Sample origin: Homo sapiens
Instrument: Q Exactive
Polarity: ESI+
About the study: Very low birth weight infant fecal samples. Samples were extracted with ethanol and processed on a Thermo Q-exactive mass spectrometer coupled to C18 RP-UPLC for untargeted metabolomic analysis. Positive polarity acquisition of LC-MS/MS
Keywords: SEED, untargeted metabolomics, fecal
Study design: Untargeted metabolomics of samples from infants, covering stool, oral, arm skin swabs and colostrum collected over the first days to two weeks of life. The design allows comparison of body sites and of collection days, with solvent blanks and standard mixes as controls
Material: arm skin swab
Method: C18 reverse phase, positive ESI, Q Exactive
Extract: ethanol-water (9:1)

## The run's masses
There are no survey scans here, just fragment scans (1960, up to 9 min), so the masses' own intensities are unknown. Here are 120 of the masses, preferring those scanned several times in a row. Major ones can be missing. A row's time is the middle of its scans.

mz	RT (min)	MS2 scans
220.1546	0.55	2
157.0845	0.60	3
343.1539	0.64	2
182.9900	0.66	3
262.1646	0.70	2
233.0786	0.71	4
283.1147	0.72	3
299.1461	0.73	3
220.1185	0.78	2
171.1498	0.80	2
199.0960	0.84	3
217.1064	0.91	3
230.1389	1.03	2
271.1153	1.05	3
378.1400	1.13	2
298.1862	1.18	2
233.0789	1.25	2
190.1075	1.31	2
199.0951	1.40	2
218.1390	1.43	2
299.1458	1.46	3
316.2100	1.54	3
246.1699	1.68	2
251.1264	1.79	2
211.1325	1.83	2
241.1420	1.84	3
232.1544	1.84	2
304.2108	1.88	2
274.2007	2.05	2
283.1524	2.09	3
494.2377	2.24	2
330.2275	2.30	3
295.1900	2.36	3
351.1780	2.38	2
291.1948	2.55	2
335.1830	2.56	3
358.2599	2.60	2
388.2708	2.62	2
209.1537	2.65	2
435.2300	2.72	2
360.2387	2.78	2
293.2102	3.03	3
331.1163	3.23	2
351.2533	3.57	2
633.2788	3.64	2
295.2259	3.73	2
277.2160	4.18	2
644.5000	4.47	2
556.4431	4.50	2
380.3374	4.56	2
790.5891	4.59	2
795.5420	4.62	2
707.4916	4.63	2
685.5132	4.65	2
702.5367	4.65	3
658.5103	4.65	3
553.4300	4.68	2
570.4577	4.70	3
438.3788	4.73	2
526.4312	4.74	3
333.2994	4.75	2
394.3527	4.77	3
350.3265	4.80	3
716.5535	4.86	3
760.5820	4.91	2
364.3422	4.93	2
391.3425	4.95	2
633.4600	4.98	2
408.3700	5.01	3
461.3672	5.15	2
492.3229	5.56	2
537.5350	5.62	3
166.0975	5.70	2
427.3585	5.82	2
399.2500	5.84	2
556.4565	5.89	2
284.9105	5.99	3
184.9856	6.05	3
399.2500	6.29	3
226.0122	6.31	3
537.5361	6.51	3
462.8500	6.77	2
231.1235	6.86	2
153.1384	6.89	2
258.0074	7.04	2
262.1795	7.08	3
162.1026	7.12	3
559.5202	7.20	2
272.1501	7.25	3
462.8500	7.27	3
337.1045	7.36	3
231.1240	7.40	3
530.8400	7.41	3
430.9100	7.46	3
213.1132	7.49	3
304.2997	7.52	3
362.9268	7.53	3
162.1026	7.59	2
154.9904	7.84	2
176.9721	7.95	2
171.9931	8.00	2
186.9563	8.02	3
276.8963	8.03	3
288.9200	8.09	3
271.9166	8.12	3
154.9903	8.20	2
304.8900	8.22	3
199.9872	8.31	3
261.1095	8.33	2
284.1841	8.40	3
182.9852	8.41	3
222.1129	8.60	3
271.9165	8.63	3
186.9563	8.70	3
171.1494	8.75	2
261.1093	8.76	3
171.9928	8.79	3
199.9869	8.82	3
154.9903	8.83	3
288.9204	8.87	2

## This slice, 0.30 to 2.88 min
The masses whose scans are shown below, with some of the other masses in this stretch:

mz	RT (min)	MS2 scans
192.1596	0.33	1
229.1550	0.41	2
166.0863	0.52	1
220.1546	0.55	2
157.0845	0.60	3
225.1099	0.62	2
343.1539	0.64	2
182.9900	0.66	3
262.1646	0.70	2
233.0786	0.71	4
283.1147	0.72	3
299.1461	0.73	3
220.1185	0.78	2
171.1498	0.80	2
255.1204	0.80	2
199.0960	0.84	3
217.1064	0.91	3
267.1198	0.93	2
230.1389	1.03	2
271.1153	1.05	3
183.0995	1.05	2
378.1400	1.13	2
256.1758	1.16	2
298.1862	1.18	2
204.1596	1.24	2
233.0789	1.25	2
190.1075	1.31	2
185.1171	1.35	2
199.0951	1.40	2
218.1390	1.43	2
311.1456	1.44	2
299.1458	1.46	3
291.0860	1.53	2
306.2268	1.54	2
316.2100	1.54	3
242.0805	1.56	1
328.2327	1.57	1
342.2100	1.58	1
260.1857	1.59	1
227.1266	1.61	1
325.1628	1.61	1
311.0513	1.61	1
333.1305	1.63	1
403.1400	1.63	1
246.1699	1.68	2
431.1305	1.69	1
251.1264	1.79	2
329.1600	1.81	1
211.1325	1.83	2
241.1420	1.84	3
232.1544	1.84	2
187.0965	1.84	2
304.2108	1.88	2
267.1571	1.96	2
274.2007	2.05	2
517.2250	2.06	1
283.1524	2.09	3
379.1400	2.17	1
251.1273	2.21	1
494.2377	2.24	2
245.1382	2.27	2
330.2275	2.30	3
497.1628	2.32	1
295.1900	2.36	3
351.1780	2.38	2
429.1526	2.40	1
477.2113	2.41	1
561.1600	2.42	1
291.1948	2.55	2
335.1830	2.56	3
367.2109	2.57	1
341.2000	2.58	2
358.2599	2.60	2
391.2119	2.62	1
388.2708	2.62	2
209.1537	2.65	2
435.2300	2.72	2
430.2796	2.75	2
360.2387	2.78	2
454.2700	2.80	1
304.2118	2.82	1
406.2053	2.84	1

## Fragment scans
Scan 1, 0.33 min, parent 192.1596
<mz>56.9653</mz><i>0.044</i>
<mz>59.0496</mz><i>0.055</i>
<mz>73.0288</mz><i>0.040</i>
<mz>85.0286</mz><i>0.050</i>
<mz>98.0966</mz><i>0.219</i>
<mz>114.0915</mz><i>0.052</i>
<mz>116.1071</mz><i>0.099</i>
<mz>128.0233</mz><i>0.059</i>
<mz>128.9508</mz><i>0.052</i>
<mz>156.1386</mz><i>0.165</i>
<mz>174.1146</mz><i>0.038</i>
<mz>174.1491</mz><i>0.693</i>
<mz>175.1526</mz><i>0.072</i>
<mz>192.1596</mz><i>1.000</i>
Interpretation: Level 3: C9H21NO3 | [M+H]+ | Triisopropanolamine or isomer | CC(O)CN(CC(C)O)CC(C)O.
Peak formulas, by exact mass:
192.1596: C9H22NO3+ (precursor)
174.1491: C9H20NO2+ (loss of H2O)
156.1386: C9H18NO+ (loss of 2 H2O)
116.1071: C6H14NO+ (loss of C3H8O2)
114.0915: C6H12NO+
98.0966: C6H12N+
59.0496: C3H7O+

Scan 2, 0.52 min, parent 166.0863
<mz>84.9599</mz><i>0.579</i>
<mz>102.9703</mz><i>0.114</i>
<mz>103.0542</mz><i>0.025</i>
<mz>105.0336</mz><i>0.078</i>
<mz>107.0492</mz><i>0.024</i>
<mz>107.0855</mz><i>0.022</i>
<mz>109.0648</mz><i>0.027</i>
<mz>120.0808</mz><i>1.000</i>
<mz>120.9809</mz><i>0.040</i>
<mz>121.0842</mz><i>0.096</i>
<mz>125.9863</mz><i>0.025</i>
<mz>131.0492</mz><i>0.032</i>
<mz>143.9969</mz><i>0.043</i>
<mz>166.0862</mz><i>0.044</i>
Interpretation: Ion formula C9H12NO2+; adduct and structure open. Confidence 1.00.
Peak formulas, by exact mass:
166.0862: C9H12NO2+ (precursor)
120.0808: C8H10N+ (loss of CH2O2)
105.0336: C7H5O+ (loss of C2H7NO)

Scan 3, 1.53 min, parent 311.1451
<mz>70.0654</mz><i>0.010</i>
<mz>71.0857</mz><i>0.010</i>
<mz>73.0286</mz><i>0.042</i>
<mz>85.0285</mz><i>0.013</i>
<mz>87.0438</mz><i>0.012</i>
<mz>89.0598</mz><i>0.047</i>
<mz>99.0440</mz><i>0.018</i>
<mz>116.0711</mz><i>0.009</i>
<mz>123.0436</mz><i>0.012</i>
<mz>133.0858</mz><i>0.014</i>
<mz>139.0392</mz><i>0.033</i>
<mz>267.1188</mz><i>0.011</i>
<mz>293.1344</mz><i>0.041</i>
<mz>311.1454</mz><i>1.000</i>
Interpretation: Best formula C11H22N2O8 as [M+H]+; not identified further.
Peak formulas, by exact mass:
311.1454: C11H23N2O8+ (precursor)
293.1344: C11H21N2O7+ (loss of H2O)
267.1188: C9H19N2O7+ (loss of C2H4O)
139.0392: C7H7O3+
133.0858: C6H13O3+
123.0436: C7H7O2+
116.0711: C5H10NO2+
99.0440: C5H7O2+
89.0598: C4H9O2+
87.0438: C4H7O2+
85.0285: C4H5O2+
73.0286: C3H5O2+
71.0857: C5H11+
70.0654: C4H8N+

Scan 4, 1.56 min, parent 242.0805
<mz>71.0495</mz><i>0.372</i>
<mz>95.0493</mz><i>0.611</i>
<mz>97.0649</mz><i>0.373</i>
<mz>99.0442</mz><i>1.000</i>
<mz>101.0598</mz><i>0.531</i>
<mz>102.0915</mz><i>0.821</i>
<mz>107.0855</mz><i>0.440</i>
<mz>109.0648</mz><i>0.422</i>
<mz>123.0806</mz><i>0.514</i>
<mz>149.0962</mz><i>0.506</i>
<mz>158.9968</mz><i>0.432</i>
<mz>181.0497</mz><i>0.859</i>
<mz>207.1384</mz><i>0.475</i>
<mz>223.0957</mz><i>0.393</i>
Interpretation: Low-mass fragments fit 107.0855 C8H11+, 71.0495 C4H7O+.

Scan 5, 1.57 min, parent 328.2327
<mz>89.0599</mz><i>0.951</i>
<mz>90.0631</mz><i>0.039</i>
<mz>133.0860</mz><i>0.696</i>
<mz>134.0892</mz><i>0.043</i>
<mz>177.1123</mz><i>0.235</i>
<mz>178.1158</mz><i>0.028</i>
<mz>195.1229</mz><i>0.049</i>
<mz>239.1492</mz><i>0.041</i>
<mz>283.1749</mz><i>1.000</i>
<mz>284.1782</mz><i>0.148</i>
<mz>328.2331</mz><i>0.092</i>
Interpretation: Tentatively CCOCCOCCOCCOCCOCCOCCO (C14H30O7, [M+NH4]+). Confidence 0.63. Class: Organooxygen compounds.
Structure candidates for C14H30O7 [M+NH4]+, most likely first:
0.63 CCOCCOCCOCCOCCOCCOCCO
0.37 other
Peak formulas, by exact mass:
328.2331: C14H34NO7+ (precursor)
283.1749: C12H27O7+ (loss of C2H7N)
239.1492: C10H23O6+ (loss of C4H11NO)
195.1229: C8H19O5+
177.1123: C8H17O4+
133.0860: C6H13O3+
89.0599: C4H9O2+

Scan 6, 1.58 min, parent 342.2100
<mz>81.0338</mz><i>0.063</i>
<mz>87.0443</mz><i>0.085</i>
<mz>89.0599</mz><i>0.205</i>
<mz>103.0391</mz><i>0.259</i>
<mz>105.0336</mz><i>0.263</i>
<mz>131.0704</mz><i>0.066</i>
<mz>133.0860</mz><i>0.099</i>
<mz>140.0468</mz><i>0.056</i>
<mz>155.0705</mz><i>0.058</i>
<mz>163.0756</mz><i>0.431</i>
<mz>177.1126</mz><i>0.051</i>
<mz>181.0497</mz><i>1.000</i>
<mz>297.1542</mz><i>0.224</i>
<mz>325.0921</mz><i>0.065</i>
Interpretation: Likely formula C14H28O8 ([M+NH4]+, ion C14H32NO8+). Confidence 0.86.
Structure candidates for C14H28O8 [M+NH4]+, most likely first:
0.12 CCOC(=O)COCCOCCOCCOCCOCCO
0.88 other
Peak formulas, by exact mass:
297.1542: C12H25O8+ (loss of C2H7N)
181.0497: C9H9O4+
177.1126: C8H17O4+
163.0756: C10H11O2+
155.0705: C8H11O3+
133.0860: C6H13O3+
131.0704: C6H11O3+
105.0336: C7H5O+
103.0391: C4H7O3+
89.0599: C4H9O2+
87.0443: C4H7O2+
81.0338: C5H5O+

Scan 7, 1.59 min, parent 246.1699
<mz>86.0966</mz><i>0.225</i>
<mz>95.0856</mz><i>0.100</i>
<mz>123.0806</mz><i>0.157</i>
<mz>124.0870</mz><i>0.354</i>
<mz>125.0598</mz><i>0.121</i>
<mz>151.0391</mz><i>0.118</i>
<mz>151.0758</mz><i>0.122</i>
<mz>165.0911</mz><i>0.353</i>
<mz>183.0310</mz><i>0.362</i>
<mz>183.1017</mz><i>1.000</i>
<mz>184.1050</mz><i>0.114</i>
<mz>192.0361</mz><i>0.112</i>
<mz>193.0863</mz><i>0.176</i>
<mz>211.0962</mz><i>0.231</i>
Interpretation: Tentative composition C12H24NO4+. Confidence 0.78.
Peak formulas, by exact mass:
183.1017: C10H15O3+
165.0911: C10H13O2+
151.0758: C9H11O2+
125.0598: C7H9O2+
123.0806: C8H11O+
95.0856: C7H11+

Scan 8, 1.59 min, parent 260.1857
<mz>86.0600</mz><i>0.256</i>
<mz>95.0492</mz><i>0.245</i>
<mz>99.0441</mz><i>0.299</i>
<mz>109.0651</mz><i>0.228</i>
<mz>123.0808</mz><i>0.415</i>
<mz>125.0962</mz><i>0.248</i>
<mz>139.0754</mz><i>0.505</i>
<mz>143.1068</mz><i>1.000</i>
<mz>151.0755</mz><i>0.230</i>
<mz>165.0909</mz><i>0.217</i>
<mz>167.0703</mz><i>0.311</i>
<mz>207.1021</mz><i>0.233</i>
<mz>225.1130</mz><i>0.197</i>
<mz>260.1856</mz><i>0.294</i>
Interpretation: Ion formula C13H26NO4+; adduct and structure open. This scan alone may not settle the call. Confidence 0.97.
Peak formulas, by exact mass:
260.1856: C13H26NO4+ (precursor)
165.0909: C10H13O2+
143.1068: C8H15O2+
139.0754: C8H11O2+
125.0962: C8H13O+
123.0808: C8H11O+
109.0651: C7H9O+
99.0441: C5H7O2+
95.0492: C6H7O+

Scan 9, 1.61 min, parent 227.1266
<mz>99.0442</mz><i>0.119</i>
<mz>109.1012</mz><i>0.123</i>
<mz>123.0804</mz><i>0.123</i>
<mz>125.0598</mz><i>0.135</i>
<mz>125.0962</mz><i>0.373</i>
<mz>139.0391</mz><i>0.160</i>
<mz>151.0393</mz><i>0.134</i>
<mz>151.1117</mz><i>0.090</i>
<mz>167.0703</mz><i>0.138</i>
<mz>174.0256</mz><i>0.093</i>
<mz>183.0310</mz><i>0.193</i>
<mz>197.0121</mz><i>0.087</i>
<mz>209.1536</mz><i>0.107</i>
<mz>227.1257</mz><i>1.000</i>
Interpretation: Low-mass fragments fit 109.1012 C8H13+.

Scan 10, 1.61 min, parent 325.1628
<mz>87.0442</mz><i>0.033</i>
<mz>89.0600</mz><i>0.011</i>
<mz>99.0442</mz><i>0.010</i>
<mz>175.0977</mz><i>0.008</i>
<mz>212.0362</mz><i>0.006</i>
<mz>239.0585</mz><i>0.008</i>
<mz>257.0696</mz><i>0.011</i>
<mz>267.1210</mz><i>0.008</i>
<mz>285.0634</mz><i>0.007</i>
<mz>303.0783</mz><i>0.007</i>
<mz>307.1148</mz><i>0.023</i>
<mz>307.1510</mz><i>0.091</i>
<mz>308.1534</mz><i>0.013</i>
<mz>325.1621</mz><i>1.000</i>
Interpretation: Likely formula C15H26O6 ([M+Na]+, ion C15H26NaO6+). Confidence 0.81.
Peak formulas, by exact mass:
325.1621: C15H26NaO6+ (precursor)
307.1510: C15H24NaO5+ (loss of H2O)
175.0977: C8H15O4+
99.0442: C5H7O2+
89.0600: C4H9O2+
87.0442: C4H7O2+

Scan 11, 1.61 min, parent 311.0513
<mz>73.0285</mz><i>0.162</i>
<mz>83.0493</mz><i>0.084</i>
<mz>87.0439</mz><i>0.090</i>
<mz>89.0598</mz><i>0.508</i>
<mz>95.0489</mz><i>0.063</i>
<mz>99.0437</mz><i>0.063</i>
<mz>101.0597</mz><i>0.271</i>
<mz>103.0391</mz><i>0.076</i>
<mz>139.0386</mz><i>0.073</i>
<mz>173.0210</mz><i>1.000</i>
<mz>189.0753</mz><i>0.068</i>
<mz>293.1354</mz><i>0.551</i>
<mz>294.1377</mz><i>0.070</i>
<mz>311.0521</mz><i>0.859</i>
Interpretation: Low-mass fragments fit 103.0391 C4H7O3+, 89.0598 C4H9O2+, 87.0439 C4H7O2+, 73.0285 C3H5O2+. Possible markers: 89.0598 (polyethylene glycol unit).

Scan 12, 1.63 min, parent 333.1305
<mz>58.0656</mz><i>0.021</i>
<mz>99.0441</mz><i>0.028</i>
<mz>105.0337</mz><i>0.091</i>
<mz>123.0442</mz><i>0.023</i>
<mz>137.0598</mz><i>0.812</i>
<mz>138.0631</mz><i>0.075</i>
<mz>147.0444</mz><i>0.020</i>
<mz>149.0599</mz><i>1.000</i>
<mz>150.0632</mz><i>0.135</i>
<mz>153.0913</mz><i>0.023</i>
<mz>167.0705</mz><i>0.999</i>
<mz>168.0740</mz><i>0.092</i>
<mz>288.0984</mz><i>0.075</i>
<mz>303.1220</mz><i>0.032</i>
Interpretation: Ion formula C18H21O6+; adduct and structure open. Confidence 1.00.
Peak formulas, by exact mass:
167.0705: C9H11O3+
149.0599: C9H9O2+
137.0598: C8H9O2+
105.0337: C7H5O+

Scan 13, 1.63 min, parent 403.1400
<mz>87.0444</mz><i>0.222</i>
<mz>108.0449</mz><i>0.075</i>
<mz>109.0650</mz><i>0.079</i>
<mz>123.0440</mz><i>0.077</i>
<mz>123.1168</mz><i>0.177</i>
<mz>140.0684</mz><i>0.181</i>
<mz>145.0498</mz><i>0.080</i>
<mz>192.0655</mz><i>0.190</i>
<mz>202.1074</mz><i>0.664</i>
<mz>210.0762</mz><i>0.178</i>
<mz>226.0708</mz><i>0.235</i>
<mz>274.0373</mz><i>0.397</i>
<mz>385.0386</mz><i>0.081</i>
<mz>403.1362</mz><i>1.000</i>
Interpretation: Low-mass fragments fit 123.1168 C9H15+, 108.0449 C6H6NO+, 87.0444 C4H7O2+. Tentative formulas, best first: C22H19N4O4+ 0.13.

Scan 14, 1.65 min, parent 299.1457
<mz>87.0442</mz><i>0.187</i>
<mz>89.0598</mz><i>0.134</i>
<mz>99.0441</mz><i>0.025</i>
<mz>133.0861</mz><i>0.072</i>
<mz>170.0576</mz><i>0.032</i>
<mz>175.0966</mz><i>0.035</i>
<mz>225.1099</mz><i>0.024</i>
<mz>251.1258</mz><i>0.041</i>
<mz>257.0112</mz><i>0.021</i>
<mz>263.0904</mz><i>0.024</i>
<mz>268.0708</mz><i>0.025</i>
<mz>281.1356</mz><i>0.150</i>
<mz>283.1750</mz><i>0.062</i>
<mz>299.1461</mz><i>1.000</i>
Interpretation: Likely formula C13H24O6 ([M+Na]+, ion C13H24NaO6+). Confidence 0.92.
Peak formulas, by exact mass:
299.1461: C13H24NaO6+ (precursor)
281.1356: C13H22NaO5+ (loss of H2O)
251.1258: C12H20NaO4+ (loss of CH4O2)
225.1099: C10H18NaO4+ (loss of C3H6O2)
175.0966: C8H15O4+
133.0861: C6H13O3+
99.0441: C5H7O2+
89.0598: C4H9O2+
87.0442: C4H7O2+

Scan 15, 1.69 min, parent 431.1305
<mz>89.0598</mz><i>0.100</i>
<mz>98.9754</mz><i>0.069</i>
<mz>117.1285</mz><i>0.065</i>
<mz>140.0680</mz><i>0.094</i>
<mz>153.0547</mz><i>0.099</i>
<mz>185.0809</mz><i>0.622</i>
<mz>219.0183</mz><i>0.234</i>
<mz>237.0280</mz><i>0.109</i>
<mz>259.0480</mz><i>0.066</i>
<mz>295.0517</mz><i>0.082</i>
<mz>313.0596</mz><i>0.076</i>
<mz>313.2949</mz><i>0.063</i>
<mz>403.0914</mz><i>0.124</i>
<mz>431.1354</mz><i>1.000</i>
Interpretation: Low-mass fragments fit 117.1285 C7H17O+, 89.0598 C4H9O2+. Possible markers: 89.0598 (polyethylene glycol unit).

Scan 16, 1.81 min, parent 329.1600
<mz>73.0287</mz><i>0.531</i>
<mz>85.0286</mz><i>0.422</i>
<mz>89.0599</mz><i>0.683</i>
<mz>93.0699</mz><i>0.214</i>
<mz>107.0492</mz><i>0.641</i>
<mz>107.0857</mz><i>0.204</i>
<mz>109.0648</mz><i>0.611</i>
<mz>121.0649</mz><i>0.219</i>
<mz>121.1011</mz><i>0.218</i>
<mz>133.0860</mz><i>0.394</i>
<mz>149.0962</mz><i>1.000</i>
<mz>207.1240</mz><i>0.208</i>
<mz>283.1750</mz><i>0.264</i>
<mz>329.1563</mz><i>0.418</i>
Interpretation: Likely formula C16H24O7 ([M+H]+, ion C16H25O7+). Confidence 0.95.
Peak formulas, by exact mass:
329.1563: C16H25O7+ (precursor)
207.1240: C9H19O5+
149.0962: C10H13O+
133.0860: C6H13O3+
121.1011: C9H13+
121.0649: C8H9O+
109.0648: C7H9O+
107.0857: C8H11+
107.0492: C7H7O+
93.0699: C7H9+
89.0599: C4H9O2+
85.0286: C4H5O2+
73.0287: C3H5O2+

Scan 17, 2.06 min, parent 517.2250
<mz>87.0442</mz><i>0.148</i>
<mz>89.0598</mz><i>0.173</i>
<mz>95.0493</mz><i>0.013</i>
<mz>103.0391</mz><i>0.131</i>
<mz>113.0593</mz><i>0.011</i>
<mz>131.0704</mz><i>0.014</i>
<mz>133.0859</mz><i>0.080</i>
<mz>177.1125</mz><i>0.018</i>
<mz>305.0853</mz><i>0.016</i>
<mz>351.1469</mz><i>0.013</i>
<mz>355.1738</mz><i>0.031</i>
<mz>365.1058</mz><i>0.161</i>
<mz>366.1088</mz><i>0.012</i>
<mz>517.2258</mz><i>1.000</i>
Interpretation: Likely formula C22H38O12 ([M+Na]+, ion C22H38NaO12+). Confidence 0.97.
Peak formulas, by exact mass:
517.2258: C22H38NaO12+ (precursor)
355.1738: C16H28NaO7+
177.1125: C8H17O4+
133.0859: C6H13O3+
131.0704: C6H11O3+
113.0593: C6H9O2+
103.0391: C4H7O3+
95.0493: C6H7O+
89.0598: C4H9O2+
87.0442: C4H7O2+

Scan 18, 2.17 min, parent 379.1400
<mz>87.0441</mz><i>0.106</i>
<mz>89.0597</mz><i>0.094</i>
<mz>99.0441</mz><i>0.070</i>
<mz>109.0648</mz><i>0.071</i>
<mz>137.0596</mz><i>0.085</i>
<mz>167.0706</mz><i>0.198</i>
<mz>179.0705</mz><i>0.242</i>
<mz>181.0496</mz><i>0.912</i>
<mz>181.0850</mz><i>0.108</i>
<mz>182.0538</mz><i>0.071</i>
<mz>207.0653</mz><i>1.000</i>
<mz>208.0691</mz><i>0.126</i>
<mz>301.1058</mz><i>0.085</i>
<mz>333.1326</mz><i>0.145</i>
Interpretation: Likely formula C19H22O8 ([M+H]+, ion C19H23O8+). Confidence 0.93.
Structure candidates for C19H22O8 [M+H]+, most likely first:
0.18 COc1cc(C(=O)C(CO)c2cc(OC)c(O)c(OC)c2)cc(OC)c1O
0.07 COc1cc(C(=O)C(CO)Oc2c(OC)cccc2OC)cc(OC)c1O
0.75 other
Peak formulas, by exact mass:
333.1326: C18H21O6+ (loss of CH2O2)
301.1058: C17H17O5+ (loss of C2H6O3)
207.0653: C11H11O4+
181.0850: C10H13O3+
181.0496: C9H9O4+
179.0705: C10H11O3+
167.0706: C9H11O3+
137.0596: C8H9O2+
109.0648: C7H9O+
99.0441: C5H7O2+
89.0597: C4H9O2+
87.0441: C4H7O2+

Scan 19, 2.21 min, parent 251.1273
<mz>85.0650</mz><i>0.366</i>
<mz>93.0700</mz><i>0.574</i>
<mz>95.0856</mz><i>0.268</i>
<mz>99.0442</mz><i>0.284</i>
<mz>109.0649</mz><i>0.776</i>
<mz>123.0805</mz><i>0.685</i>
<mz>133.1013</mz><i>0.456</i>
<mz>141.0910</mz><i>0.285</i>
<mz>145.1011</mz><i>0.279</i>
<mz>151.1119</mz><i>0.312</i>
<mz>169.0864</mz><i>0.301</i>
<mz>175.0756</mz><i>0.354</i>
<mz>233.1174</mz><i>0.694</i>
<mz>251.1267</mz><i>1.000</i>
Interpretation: Ion formula C14H19O4+; adduct and structure open. Confidence 1.00.
Peak formulas, by exact mass:
251.1267: C14H19O4+ (precursor)
233.1174: C14H17O3+ (loss of H2O)
175.0756: C11H11O2+ (loss of C3H8O2)
169.0864: C9H13O3+ (loss of C5H6O)
151.1119: C10H15O+
145.1011: C11H13+
141.0910: C8H13O2+
133.1013: C10H13+
123.0805: C8H11O+
109.0649: C7H9O+
99.0442: C5H7O2+
95.0856: C7H11+
93.0700: C7H9+
85.0650: C5H9O+

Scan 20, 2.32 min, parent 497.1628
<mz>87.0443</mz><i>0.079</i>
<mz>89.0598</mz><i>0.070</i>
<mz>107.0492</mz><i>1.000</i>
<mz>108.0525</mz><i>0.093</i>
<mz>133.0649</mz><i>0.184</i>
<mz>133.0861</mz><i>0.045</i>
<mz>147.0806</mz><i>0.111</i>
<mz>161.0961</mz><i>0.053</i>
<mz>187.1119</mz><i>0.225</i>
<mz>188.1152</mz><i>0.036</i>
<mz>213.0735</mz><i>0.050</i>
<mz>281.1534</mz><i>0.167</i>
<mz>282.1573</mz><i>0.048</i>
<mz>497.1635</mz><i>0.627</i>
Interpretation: Likely formula C21H30O12 ([M+Na]+, ion C21H30NaO12+). Confidence 0.97.
Peak formulas, by exact mass:
497.1635: C21H30NaO12+ (precursor)
281.1534: C19H21O2+
213.0735: C8H14NaO5+
187.1119: C13H15O+
161.0961: C11H13O+
147.0806: C10H11O+
133.0861: C6H13O3+
133.0649: C9H9O+
107.0492: C7H7O+
89.0598: C4H9O2+
87.0443: C4H7O2+

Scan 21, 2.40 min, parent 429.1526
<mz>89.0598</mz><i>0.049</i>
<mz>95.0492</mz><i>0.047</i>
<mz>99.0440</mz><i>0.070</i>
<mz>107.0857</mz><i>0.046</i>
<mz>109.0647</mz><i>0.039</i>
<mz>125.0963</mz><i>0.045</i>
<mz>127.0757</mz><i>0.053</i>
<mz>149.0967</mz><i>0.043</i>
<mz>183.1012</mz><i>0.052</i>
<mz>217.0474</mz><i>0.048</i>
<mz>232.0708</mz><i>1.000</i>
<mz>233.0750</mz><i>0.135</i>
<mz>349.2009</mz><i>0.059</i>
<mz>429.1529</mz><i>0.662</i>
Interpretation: Likely formula C21H26O8 ([M+Na]+, ion C21H26NaO8+). Confidence 0.93.
Structure candidates for C21H26O8 [M+Na]+, most likely first:
0.15 COc1cc(C(O)C(CO)Oc2c(OC)cc(C=CCO)cc2OC)ccc1O
0.85 other
Peak formulas, by exact mass:
429.1529: C21H26NaO8+ (precursor)
232.0708: C11H13NaO4+•
217.0474: C10H10NaO4+
183.1012: C10H15O3+
149.0967: C10H13O+
127.0757: C7H11O2+
125.0963: C8H13O+
107.0857: C8H11+
99.0440: C5H7O2+
95.0492: C6H7O+
89.0598: C4H9O2+

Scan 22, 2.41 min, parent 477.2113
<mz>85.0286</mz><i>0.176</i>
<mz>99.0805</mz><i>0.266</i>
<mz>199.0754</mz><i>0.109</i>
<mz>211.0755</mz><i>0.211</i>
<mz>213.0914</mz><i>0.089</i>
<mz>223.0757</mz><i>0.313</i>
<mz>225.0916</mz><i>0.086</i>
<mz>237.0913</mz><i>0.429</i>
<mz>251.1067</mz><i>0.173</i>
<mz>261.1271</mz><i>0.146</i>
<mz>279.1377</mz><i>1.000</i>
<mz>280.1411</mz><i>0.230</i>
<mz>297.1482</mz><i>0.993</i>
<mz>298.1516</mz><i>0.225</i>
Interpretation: Likely formula C25H32O9 ([M+H]+, ion C25H33O9+). Confidence 1.00.
Peak formulas, by exact mass:
297.1482: C19H21O3+
279.1377: C19H19O2+
261.1271: C19H17O+
251.1067: C17H15O2+
237.0913: C16H13O2+
225.0916: C15H13O2+
223.0757: C15H11O2+
213.0914: C14H13O2+
211.0755: C14H11O2+
199.0754: C13H11O2+
99.0805: C6H11O+
85.0286: C4H5O2+

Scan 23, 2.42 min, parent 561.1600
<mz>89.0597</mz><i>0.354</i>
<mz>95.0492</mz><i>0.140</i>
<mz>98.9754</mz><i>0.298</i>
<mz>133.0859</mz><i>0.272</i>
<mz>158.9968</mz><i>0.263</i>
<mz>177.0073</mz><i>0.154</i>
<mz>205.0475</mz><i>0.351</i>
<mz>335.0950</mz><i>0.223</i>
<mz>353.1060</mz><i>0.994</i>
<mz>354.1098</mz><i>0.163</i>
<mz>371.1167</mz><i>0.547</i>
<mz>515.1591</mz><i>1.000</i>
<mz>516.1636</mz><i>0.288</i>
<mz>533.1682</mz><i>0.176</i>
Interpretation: Low-mass fragments fit 89.0597 C4H9O2+. Possible markers: 89.0597 (polyethylene glycol unit).

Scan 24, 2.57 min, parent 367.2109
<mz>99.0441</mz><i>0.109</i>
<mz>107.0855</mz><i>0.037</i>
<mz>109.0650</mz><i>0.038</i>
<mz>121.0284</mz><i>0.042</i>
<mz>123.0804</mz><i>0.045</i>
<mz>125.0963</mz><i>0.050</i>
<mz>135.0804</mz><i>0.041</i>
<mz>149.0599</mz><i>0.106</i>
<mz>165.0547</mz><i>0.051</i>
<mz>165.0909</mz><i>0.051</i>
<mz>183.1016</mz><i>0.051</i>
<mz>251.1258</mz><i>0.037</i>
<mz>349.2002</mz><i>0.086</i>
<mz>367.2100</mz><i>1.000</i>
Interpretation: Ion formula C20H31O6+; adduct and structure open. Confidence 0.93.
Peak formulas, by exact mass:
367.2100: C20H31O6+ (precursor)
349.2002: C20H29O5+ (loss of H2O)
183.1016: C10H15O3+
165.0909: C10H13O2+
165.0547: C9H9O3+
149.0599: C9H9O2+
135.0804: C9H11O+
125.0963: C8H13O+
123.0804: C8H11O+
121.0284: C7H5O2+
109.0650: C7H9O+
107.0855: C8H11+
99.0441: C5H7O2+

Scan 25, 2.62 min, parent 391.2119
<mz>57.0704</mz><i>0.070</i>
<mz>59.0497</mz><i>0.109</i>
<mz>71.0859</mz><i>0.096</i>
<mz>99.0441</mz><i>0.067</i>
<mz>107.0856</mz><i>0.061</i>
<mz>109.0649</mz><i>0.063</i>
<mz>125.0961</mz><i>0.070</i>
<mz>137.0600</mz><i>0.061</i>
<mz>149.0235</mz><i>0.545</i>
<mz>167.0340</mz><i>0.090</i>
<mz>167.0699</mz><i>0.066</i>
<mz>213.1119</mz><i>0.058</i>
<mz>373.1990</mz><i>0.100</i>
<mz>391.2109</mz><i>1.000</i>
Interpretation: Ion formula C22H31O6+; adduct and structure open. Confidence 0.97.
Peak formulas, by exact mass:
391.2109: C22H31O6+ (precursor)
373.1990: C22H29O5+ (loss of H2O)
213.1119: C11H17O4+
167.0699: C9H11O3+
167.0340: C8H7O4+
149.0235: C8H5O3+
137.0600: C8H9O2+
125.0961: C8H13O+
109.0649: C7H9O+
107.0856: C8H11+
99.0441: C5H7O2+
71.0859: C5H11+
59.0497: C3H7O+
57.0704: C4H9+

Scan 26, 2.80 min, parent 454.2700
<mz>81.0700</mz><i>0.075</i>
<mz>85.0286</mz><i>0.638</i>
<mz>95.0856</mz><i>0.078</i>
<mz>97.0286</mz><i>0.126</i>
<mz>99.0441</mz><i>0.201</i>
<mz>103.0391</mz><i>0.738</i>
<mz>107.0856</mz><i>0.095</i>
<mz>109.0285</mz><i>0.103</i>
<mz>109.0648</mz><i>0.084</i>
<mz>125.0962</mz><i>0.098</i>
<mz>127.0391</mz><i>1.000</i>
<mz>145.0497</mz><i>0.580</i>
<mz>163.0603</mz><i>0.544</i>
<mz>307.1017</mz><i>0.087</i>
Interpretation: Low-mass fragments fit 107.0856 C8H11+, 103.0391 C4H7O3+, 95.0856 C7H11+, 85.0286 C4H5O2+, 81.0700 C6H9+.

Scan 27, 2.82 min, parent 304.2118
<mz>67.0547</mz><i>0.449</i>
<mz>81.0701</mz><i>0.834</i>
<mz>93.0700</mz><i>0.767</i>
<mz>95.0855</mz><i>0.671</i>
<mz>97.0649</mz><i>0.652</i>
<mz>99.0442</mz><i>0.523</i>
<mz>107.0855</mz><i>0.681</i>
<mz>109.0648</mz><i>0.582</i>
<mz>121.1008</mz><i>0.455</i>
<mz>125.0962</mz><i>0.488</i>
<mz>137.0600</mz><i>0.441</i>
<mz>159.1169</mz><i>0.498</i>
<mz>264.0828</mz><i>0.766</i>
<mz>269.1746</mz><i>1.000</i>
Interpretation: Likely formula C15H26O5 ([M+NH4]+, ion C15H30NO5+). Confidence 0.97.
Peak formulas, by exact mass:
269.1746: C15H25O4+ (loss of H2O + NH3)
159.1169: C12H15+
137.0600: C8H9O2+
125.0962: C8H13O+
121.1008: C9H13+
109.0648: C7H9O+
107.0855: C8H11+
99.0442: C5H7O2+
97.0649: C6H9O+
95.0855: C7H11+
93.0700: C7H9+
81.0701: C6H9+
67.0547: C5H7+

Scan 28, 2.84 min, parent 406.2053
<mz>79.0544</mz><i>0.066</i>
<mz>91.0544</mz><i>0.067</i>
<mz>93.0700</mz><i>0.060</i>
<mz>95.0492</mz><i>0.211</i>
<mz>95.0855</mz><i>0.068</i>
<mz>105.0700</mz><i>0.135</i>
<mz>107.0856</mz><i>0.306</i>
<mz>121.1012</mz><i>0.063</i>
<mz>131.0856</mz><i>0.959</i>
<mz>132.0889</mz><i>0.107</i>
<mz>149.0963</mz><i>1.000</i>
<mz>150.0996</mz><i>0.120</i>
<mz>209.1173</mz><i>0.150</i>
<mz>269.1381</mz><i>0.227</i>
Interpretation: Likely formula C18H28O9 ([M+NH4]+, ion C18H32NO9+). Confidence 0.95.
Structure candidates for C18H28O9 [M+NH4]+, most likely first:
0.11 CC(=O)OCC(OC(C)=O)C1(C)CCC(C(C)(COC(C)=O)OC(C)=O)O1
0.89 other
Peak formulas, by exact mass:
269.1381: C14H21O5+
209.1173: C12H17O3+
149.0963: C10H13O+
131.0856: C10H11+
121.1012: C9H13+
107.0856: C8H11+
105.0700: C8H9+
95.0855: C7H11+
95.0492: C6H7O+
93.0700: C7H9+
91.0544: C7H7+
79.0544: C6H7+

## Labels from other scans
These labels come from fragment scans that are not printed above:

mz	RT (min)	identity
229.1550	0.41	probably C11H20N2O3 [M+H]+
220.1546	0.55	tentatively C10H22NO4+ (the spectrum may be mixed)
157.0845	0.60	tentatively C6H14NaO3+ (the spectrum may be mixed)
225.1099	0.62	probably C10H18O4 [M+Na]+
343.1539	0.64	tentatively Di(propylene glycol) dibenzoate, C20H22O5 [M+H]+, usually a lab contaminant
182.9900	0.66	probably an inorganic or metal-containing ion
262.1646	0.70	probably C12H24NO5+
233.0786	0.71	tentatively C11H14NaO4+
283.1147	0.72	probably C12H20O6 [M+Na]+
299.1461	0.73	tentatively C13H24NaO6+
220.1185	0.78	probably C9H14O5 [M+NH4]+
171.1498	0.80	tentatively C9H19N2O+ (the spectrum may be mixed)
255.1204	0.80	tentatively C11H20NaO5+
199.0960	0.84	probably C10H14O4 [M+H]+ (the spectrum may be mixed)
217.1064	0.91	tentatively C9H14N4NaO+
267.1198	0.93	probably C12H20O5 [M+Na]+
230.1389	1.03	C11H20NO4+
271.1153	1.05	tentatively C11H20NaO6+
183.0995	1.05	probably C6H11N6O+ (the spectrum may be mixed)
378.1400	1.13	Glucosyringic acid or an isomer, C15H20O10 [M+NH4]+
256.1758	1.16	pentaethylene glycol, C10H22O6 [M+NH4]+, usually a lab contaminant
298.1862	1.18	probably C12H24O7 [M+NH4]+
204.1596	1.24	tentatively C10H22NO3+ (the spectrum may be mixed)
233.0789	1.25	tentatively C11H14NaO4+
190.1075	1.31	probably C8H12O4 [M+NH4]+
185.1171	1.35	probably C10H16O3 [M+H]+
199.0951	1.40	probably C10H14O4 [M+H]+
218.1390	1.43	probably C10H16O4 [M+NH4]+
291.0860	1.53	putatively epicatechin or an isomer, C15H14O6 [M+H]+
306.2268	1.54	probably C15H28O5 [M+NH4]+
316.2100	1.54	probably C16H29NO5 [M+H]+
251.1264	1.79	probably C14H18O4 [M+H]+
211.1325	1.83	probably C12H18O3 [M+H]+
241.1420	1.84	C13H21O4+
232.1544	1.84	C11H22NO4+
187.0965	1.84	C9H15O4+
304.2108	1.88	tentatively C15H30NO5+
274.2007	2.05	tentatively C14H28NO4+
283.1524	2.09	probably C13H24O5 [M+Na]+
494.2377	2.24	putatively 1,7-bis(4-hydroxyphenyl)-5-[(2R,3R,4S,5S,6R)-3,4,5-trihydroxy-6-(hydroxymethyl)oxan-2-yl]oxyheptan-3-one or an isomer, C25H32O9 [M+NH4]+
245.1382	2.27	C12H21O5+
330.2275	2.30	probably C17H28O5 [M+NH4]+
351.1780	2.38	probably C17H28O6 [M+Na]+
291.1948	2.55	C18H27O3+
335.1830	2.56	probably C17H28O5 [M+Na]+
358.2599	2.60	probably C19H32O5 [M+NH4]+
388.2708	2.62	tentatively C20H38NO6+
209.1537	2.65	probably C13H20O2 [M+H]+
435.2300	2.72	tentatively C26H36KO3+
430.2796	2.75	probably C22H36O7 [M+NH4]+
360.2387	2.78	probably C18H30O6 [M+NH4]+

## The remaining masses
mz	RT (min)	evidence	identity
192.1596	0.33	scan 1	tentatively Triisopropanolamine or an isomer, C9H21NO3 [M+H]+, usually a lab contaminant
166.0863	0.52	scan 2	C9H12NO2+
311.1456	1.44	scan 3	probably C11H22N2O8 [M+H]+
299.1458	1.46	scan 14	probably C13H24O6 [M+Na]+
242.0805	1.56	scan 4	unknown
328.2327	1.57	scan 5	tentatively CCOCCOCCOCCOCCOCCOCCO, C14H30O7 [M+NH4]+, usually a lab contaminant
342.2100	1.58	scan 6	probably C14H28O8 [M+NH4]+
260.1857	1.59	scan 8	probably C13H26NO4+
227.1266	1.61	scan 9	unknown
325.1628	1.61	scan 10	probably C15H26O6 [M+Na]+
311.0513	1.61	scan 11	unknown
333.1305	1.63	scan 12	C18H21O6+
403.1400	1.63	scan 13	unknown
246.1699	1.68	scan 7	tentatively C12H24NO4+
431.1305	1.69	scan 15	unknown
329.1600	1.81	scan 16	probably C16H24O7 [M+H]+
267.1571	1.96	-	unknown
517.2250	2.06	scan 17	probably C22H38O12 [M+Na]+
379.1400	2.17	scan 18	probably C19H22O8 [M+H]+
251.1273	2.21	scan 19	C14H19O4+
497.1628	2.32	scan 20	probably C21H30O12 [M+Na]+
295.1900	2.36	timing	probably [M+H-H2O]+ of the molecule that gives 330.2275 (C17H28O5)
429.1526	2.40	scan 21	probably C21H26O8 [M+Na]+
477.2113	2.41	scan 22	probably C25H32O9 [M+H]+
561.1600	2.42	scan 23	unknown
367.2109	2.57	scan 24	C20H31O6+
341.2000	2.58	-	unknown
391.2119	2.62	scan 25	C22H31O6+
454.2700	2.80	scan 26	unknown
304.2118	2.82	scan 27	probably C15H26O5 [M+NH4]+
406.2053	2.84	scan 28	probably C18H28O9 [M+NH4]+

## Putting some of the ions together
- At 2.30 min, 2 masses probably come from one molecule, C17H28O5: 330.2275 [M+NH4]+ and 295.1900 [M+H-H2O]+.